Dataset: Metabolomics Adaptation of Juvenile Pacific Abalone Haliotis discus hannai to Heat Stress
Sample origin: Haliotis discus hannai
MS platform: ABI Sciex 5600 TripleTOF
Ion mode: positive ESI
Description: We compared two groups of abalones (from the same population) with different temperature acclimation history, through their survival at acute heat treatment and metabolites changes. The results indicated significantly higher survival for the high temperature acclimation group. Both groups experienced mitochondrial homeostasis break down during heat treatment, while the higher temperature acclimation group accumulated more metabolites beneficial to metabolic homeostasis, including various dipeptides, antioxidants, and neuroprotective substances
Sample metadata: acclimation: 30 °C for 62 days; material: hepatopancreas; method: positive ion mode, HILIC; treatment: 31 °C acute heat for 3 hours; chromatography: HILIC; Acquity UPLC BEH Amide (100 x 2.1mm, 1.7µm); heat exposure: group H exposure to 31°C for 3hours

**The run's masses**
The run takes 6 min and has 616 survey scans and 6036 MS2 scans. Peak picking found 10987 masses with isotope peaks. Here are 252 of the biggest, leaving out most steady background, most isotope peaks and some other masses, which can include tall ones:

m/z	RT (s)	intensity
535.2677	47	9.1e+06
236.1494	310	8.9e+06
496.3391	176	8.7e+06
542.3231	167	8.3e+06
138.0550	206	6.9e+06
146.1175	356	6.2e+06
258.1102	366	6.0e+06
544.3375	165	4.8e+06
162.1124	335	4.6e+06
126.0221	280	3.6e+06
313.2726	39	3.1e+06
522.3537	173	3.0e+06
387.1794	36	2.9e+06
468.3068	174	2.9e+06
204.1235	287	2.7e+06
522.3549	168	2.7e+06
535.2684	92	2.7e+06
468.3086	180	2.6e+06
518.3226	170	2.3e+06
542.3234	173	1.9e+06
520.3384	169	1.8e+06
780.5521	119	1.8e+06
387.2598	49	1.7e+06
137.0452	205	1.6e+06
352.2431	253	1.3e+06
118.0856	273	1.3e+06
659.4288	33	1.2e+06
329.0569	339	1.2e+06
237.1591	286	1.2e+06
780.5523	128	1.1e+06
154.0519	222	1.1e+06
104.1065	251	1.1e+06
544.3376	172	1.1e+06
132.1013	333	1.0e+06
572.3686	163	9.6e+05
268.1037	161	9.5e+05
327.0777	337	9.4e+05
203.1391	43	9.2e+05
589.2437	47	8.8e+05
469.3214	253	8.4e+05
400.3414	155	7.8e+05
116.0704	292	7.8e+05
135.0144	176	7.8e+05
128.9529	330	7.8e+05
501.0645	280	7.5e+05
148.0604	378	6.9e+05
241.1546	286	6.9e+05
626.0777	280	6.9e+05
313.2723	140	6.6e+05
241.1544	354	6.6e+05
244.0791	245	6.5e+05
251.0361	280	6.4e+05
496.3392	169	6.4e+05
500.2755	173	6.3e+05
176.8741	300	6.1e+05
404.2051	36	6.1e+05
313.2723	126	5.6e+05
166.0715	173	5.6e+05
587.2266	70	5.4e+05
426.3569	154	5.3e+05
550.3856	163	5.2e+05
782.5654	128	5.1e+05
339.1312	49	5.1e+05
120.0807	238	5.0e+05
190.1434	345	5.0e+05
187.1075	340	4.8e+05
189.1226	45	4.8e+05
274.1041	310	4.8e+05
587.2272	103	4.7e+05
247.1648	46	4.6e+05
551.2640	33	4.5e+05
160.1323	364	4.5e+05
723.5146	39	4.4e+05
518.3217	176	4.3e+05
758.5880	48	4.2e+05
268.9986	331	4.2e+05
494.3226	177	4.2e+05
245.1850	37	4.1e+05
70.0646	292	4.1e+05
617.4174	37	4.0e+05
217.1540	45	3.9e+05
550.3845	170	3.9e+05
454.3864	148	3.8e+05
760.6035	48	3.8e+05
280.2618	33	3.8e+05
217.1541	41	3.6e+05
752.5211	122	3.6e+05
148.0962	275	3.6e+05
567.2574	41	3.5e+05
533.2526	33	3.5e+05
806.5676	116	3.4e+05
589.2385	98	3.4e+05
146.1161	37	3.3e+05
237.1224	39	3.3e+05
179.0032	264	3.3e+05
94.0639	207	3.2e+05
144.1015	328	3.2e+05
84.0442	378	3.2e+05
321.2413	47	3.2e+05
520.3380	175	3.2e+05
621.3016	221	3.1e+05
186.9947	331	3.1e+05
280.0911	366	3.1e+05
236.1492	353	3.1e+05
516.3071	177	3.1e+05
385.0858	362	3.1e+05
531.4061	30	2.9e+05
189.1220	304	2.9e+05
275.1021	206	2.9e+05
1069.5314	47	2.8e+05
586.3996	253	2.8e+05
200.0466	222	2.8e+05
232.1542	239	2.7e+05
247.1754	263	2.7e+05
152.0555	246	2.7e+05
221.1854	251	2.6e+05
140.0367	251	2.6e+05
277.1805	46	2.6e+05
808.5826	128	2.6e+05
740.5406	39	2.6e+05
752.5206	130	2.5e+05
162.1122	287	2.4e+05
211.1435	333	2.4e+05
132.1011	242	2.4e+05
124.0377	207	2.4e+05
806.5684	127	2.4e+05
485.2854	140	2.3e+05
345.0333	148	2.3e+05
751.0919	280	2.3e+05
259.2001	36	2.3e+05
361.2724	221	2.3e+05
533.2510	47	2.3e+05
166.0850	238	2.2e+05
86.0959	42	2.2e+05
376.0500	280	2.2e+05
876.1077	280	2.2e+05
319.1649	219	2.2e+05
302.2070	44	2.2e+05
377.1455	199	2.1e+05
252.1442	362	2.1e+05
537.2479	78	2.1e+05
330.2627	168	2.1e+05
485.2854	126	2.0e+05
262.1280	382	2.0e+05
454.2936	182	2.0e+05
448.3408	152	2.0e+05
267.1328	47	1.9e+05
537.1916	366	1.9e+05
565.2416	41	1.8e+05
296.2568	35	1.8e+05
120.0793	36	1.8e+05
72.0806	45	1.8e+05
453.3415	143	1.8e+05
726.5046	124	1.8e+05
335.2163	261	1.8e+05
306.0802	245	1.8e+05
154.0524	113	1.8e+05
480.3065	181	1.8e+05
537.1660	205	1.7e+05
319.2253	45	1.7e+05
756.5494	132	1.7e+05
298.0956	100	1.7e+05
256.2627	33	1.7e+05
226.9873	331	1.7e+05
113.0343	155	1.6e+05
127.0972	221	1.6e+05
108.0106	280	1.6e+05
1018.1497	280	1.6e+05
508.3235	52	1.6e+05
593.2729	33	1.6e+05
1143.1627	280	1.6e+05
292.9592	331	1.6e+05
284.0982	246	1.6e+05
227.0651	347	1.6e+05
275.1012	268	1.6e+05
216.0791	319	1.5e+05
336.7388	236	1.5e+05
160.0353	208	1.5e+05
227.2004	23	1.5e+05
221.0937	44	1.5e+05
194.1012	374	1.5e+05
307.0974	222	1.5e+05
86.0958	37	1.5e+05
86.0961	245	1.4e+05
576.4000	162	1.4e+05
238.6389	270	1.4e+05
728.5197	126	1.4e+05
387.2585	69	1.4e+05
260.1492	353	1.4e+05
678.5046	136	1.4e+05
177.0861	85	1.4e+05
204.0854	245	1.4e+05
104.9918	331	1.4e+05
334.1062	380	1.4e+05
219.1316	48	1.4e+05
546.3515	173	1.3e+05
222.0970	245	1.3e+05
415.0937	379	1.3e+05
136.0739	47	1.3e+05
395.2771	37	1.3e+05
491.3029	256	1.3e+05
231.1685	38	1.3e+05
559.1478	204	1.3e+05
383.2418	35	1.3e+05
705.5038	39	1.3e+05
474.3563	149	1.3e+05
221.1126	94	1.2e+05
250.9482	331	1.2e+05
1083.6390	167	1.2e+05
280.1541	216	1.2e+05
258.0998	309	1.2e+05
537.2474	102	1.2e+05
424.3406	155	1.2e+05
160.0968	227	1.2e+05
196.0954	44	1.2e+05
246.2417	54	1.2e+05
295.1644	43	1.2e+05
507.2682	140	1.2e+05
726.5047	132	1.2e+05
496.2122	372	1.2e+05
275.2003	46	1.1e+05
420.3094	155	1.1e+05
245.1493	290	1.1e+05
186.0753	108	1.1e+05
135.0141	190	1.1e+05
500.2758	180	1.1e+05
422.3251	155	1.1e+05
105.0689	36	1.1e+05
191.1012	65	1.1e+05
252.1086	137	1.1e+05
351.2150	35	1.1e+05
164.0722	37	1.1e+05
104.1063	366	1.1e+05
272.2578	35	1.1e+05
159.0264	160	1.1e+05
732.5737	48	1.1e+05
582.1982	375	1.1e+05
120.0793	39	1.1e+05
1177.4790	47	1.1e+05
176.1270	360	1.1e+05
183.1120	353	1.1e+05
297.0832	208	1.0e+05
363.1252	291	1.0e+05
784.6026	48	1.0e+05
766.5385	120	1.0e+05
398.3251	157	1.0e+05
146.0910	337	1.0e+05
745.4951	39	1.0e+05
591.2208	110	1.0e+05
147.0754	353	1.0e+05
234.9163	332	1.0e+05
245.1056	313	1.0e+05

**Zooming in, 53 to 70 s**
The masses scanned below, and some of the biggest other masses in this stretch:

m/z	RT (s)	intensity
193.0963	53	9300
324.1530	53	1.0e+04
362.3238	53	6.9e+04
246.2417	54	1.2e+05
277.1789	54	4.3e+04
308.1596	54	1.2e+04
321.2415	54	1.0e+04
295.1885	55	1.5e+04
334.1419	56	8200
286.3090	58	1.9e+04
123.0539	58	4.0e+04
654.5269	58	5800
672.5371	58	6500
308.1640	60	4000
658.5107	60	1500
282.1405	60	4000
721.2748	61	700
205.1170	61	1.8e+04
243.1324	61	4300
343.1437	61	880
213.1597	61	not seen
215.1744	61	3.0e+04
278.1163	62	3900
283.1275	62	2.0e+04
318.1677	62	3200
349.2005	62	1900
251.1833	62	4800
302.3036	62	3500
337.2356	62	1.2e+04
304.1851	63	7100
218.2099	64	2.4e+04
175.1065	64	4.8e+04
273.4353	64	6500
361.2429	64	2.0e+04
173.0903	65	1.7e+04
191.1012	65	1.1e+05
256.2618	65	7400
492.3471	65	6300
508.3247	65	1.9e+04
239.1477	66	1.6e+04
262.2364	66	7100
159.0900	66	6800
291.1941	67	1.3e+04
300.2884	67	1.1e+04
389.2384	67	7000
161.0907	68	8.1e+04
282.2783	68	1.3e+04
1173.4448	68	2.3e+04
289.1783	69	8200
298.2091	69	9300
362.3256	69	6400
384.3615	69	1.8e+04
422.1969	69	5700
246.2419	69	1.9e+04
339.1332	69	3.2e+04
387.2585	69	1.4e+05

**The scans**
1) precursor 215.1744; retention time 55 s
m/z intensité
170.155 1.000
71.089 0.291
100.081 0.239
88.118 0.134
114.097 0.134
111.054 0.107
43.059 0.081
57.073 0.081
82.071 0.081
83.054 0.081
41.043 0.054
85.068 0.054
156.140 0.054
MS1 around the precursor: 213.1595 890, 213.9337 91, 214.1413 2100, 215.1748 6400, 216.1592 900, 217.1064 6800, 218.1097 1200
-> [M+H]+ of C11H22N2O2; best candidate, uncertain: N'-pentylhexanediamide, CCCCCNC(=O)CCCCC(N)=O. Confidence 0.70. Class: Fatty Acyls. This scan alone may not settle the call.
Peak assignments:
- m/z 170.155 C10H20NO+ loss of CH3NO
- m/z 156.140 C9H18NO+ loss of C2H5NO
Chance of each structure for C11H22N2O2 [M+H]+:
- N'-pentylhexanediamide, CCCCCNC(=O)CCCCC(N)=O, p=0.70
- not listed, p=0.30

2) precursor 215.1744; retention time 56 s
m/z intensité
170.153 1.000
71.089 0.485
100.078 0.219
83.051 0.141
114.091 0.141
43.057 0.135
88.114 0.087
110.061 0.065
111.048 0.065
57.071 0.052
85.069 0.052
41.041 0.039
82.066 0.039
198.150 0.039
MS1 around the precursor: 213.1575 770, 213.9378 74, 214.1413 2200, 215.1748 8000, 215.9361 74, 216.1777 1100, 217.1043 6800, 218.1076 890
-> Low-mass fragments fit 88.114 C5H14N+.

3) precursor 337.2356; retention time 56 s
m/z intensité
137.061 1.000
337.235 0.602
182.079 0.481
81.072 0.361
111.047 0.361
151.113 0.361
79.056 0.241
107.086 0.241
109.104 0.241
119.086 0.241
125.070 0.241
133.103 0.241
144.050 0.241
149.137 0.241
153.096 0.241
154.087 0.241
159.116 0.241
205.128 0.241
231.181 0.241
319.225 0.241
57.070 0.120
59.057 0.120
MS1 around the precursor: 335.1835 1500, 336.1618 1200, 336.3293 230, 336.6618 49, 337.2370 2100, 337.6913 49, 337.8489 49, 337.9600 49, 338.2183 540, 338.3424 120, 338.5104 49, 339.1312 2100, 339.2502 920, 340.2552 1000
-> Low-mass fragments fit 133.103 C10H13+, 81.072 C6H9+, 79.056 C6H7+, 57.070 C4H9+.

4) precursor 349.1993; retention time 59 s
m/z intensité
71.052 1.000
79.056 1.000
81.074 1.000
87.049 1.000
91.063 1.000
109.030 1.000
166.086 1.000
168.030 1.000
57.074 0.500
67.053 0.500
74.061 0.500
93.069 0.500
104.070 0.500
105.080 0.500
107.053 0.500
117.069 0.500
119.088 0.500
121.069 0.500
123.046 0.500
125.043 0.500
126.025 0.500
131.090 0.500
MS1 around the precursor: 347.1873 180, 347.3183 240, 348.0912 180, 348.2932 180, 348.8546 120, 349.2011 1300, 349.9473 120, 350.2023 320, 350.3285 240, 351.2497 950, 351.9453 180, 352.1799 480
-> Tentative composition C20H29O5+. Some main peaks are unassigned, so the spectrum may be mixed.

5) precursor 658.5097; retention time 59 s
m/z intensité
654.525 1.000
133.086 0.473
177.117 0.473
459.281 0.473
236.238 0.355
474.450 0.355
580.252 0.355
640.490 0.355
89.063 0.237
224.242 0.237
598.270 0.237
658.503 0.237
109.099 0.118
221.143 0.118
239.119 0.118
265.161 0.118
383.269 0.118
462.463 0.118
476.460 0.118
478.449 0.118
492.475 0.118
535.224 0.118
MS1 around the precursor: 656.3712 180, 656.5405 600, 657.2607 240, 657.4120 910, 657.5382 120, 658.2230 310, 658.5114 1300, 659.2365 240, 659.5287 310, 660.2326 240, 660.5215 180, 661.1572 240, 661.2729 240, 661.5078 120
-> Tentative composition C33H72NO11+. This spectrum alone may not be enough to confirm it. Some main peaks are unassigned, so the spectrum may be mixed.

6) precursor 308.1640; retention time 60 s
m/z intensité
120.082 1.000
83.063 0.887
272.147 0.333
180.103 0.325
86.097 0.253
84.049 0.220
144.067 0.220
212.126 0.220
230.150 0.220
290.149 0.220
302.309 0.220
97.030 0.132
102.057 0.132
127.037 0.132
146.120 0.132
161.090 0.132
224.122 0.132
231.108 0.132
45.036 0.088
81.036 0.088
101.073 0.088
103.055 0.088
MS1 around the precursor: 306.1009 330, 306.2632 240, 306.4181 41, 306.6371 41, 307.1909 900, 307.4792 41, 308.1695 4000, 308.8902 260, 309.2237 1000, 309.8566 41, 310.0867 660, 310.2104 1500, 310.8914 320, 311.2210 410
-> Precursor loses 2 H2O to 272.147. Low-mass fragments fit 146.120 C7H16NO2+, 144.067 C6H10NO3+, 120.082 C8H10N+, 102.057 C4H8NO2+, 101.073 C4H9N2O+, 86.097 C5H12N+. Possible markers: 120.082 (phenylalanine immonium), 86.097 (leucine or isoleucine immonium).

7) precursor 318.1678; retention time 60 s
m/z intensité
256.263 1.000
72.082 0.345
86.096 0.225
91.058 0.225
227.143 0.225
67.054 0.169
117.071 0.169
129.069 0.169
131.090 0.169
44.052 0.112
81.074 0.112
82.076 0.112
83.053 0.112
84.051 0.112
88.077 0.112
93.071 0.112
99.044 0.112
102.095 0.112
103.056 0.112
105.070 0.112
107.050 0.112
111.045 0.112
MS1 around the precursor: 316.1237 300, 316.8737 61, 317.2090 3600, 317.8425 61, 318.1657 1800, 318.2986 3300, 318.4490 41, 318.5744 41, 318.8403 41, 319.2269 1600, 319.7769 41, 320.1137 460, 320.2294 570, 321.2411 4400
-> Tentative composition C12H29ClNO6+. This spectrum alone may not be enough to confirm it. The spectrum may be mixed.

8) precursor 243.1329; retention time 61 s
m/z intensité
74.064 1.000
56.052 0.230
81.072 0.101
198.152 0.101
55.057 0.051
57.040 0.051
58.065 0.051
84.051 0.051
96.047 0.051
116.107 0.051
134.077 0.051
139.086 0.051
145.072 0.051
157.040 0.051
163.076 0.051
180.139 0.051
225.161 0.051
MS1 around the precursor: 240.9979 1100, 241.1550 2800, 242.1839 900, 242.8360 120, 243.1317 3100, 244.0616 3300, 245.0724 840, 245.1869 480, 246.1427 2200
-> Low-mass fragments fit 58.065 C3H8N+.

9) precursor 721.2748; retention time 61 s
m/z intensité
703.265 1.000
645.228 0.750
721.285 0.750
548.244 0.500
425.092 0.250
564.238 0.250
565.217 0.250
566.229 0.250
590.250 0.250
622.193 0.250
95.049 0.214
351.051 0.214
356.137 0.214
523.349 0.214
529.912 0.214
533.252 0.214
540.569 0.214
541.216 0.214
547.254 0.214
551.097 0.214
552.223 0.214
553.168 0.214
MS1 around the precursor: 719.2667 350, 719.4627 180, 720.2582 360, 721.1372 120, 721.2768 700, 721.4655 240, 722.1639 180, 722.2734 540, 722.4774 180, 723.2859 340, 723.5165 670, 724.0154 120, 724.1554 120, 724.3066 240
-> Precursor loses C6H12O6 to 541.216. Candidate ion formulas, none certain: C35H45O16+, score 0.34.

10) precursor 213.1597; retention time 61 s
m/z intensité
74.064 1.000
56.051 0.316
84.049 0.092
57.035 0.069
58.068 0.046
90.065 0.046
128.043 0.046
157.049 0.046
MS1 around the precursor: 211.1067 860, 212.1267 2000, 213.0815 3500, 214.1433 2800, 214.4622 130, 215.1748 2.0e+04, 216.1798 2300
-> Low-mass fragments fit 57.035 C3H5O+, 56.051 C3H6N+.

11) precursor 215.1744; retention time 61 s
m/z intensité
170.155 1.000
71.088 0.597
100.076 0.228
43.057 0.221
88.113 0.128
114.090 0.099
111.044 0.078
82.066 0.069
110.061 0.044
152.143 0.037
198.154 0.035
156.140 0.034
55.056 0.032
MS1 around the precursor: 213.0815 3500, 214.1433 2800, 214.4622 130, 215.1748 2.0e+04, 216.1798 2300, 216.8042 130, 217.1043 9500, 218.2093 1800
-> [M+H]+ of C11H22N2O2; a weak lead is N'-pentylhexanediamide, CCCCCNC(=O)CCCCC(N)=O or something close to it. Confidence 0.52. Class: Fatty Acyls.
Peak assignments:
- m/z 170.155 C10H20NO+ loss of CH3NO
- m/z 111.044 C6H7O2+
- m/z 110.061 C6H8NO+
- m/z 100.076 C5H10NO+
- m/z 88.113 C5H14N+
- m/z 82.066 C5H8N+
Chance of each structure for C11H22N2O2 [M+H]+:
- N'-pentylhexanediamide, CCCCCNC(=O)CCCCC(N)=O, p=0.44
- not listed, p=0.56

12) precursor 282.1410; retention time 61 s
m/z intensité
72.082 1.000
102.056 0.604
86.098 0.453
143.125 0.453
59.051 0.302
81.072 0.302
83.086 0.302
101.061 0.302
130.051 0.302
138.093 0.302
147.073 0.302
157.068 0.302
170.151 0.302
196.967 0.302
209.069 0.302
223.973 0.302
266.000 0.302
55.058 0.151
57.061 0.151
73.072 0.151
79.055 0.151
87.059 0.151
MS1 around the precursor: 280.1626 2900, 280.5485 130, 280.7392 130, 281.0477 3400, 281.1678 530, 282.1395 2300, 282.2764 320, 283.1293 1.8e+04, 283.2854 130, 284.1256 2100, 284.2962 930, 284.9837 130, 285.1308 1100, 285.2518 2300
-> Low-mass fragments fit 102.056 C4H8NO2+, 86.098 C5H12N+, 83.086 C6H11+, 81.072 C6H9+, 79.055 C6H7+, 72.082 C4H10N+, 59.051 C3H7O+. Possible markers: 86.098 (leucine or isoleucine immonium).

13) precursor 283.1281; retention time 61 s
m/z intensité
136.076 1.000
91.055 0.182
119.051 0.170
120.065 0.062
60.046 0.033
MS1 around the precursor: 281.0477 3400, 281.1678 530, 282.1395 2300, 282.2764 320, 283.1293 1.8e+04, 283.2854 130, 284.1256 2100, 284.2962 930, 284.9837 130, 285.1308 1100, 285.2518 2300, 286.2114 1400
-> Likely formula C13H18N2O5 ([M+H]+, ion C13H19N2O5+). Confidence 0.98. Class: Carboxylic acids and derivatives.
Peak assignments:
- m/z 136.076 C8H10NO+
- m/z 120.065 C4H10NO3+
- m/z 119.051 C8H7O+
- m/z 91.055 C7H7+
Chance of each structure for C13H18N2O5 [M+H]+:
- tyrosylthreonine, CC(O)C(NC(=O)C(N)Cc1ccc(O)cc1)C(=O)O, p=0.48
- not listed, p=0.52

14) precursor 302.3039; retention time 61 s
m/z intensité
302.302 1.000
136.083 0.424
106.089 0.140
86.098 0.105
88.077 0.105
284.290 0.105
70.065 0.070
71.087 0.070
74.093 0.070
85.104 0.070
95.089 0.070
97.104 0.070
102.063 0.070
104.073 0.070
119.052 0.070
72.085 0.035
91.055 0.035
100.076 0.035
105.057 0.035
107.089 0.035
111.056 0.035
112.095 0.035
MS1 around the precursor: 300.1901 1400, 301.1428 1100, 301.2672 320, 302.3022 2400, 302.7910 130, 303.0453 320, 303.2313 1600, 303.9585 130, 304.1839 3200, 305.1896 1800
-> Low-mass fragments fit 88.077 C4H10NO+, 86.098 C5H12N+, 71.087 C5H11+, 70.065 C4H8N+. Possible markers: 86.098 (leucine or isoleucine immonium), 70.065 (proline immonium).

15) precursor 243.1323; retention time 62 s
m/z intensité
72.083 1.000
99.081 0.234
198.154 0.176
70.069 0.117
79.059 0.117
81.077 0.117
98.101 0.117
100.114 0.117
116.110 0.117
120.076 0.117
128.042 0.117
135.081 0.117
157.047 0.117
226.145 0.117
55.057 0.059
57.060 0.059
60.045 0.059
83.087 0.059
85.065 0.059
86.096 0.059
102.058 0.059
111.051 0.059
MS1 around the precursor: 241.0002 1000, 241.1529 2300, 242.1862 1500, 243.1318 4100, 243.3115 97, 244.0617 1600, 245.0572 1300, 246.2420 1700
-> Tentative composition C11H19N2O4+. This spectrum alone may not be enough to confirm it. Confidence 0.53.
Peak assignments:
- m/z 135.081 C9H11O+
- m/z 100.114 C6H14N+
- m/z 99.081 C6H11O+
- m/z 86.096 C5H12N+
- m/z 85.065 C5H9O+
- m/z 83.087 C6H11+
- m/z 72.083 C4H10N+
- m/z 60.045 C2H6NO+

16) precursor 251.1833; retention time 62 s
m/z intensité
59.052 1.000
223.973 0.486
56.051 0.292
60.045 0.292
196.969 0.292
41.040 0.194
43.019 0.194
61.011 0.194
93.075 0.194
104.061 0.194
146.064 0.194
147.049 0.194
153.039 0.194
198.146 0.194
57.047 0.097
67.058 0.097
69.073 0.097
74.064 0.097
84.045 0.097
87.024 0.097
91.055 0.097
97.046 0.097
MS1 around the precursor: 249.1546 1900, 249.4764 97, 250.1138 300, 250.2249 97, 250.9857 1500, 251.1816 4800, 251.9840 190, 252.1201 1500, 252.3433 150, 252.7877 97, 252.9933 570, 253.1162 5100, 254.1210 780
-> Low-mass fragments fit 84.045 C4H6NO+, 60.045 C2H6NO+, 43.019 C2H3O+, 41.040 C3H5+.

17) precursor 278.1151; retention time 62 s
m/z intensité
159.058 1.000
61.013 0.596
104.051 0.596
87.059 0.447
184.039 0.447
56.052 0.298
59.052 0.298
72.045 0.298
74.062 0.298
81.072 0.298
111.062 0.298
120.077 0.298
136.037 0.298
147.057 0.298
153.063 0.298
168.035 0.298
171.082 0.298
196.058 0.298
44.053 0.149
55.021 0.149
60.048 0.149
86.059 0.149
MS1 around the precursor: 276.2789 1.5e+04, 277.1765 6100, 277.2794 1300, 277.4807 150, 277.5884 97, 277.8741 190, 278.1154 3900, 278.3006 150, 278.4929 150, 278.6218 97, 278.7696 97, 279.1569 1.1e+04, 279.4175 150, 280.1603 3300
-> Low-mass fragments fit 86.059 C4H8NO+, 81.072 C6H9+, 72.045 C3H6NO+.

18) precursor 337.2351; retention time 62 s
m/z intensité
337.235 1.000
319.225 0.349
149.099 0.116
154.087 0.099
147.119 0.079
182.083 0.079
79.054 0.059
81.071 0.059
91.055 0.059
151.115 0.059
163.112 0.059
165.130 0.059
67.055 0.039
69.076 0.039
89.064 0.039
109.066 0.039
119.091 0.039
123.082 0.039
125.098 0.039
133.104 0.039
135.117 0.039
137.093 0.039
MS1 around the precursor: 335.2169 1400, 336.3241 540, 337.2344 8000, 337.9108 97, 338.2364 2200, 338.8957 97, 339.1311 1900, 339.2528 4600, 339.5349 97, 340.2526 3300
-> Low-mass fragments fit 147.119 C11H15+, 81.071 C6H9+, 67.055 C5H7+.

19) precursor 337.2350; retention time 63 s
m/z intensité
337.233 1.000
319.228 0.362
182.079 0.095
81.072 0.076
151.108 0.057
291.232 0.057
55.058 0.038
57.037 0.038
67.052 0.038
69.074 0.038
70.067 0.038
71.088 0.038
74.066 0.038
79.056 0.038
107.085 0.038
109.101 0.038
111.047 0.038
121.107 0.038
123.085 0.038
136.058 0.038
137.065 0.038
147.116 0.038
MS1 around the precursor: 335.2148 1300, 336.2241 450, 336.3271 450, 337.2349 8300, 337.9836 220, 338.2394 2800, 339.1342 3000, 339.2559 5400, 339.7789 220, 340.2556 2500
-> Precursor loses H2O to 319.228, CH2O2 to 291.232. Low-mass fragments fit 81.072 C6H9+, 79.056 C6H7+, 70.067 C4H8N+.

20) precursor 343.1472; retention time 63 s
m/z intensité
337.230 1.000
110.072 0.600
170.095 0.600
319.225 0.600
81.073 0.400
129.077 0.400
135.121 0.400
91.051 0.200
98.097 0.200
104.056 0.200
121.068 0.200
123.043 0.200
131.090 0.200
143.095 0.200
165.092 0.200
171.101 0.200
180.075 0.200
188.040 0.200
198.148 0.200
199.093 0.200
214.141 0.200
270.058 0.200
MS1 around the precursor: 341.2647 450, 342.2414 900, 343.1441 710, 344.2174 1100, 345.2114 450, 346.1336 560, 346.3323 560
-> Low-mass fragments fit 98.097 C6H12N+.

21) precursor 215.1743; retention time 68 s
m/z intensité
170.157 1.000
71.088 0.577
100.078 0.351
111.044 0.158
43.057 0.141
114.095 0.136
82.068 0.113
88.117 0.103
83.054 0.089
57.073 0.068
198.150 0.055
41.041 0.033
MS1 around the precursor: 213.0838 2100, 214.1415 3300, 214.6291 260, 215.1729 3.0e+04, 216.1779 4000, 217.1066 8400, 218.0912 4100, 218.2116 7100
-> Not annotated.

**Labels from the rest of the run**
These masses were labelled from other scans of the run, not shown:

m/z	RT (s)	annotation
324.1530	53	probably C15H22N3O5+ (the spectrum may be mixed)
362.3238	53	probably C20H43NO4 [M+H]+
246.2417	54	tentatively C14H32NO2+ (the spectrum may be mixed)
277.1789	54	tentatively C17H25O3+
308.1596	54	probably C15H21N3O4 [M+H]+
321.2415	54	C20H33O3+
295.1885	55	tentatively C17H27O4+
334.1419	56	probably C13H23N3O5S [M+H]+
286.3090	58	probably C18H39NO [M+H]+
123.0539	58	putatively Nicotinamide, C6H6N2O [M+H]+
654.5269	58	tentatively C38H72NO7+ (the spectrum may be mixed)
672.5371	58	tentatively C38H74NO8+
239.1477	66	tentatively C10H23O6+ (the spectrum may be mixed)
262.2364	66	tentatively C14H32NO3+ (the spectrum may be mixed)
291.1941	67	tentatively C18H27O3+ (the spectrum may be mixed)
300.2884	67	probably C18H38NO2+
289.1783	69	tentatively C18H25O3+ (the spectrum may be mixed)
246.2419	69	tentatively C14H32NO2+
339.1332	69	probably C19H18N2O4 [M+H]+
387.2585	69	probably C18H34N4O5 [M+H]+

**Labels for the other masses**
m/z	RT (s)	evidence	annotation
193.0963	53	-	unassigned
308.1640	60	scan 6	unassigned
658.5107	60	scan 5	tentatively C33H72NO11+ (the spectrum may be mixed)
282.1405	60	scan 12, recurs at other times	unassigned (perhaps background, or a peak's tail)
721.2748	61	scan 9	unassigned
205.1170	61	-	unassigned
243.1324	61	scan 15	tentatively C11H19N2O4+
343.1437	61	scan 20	unassigned
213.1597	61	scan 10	unassigned
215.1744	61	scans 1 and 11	tentatively N'-pentylhexanediamide, C11H22N2O2 [M+H]+
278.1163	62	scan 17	unassigned
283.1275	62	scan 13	probably C13H18N2O5 [M+H]+
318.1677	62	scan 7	tentatively C12H29ClNO6+ (the spectrum may be mixed)
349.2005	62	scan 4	tentatively C20H29O5+ (the spectrum may be mixed)
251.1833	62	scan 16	unassigned
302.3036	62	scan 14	unassigned
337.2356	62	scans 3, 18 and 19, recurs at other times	unassigned (perhaps background, or a peak's tail)
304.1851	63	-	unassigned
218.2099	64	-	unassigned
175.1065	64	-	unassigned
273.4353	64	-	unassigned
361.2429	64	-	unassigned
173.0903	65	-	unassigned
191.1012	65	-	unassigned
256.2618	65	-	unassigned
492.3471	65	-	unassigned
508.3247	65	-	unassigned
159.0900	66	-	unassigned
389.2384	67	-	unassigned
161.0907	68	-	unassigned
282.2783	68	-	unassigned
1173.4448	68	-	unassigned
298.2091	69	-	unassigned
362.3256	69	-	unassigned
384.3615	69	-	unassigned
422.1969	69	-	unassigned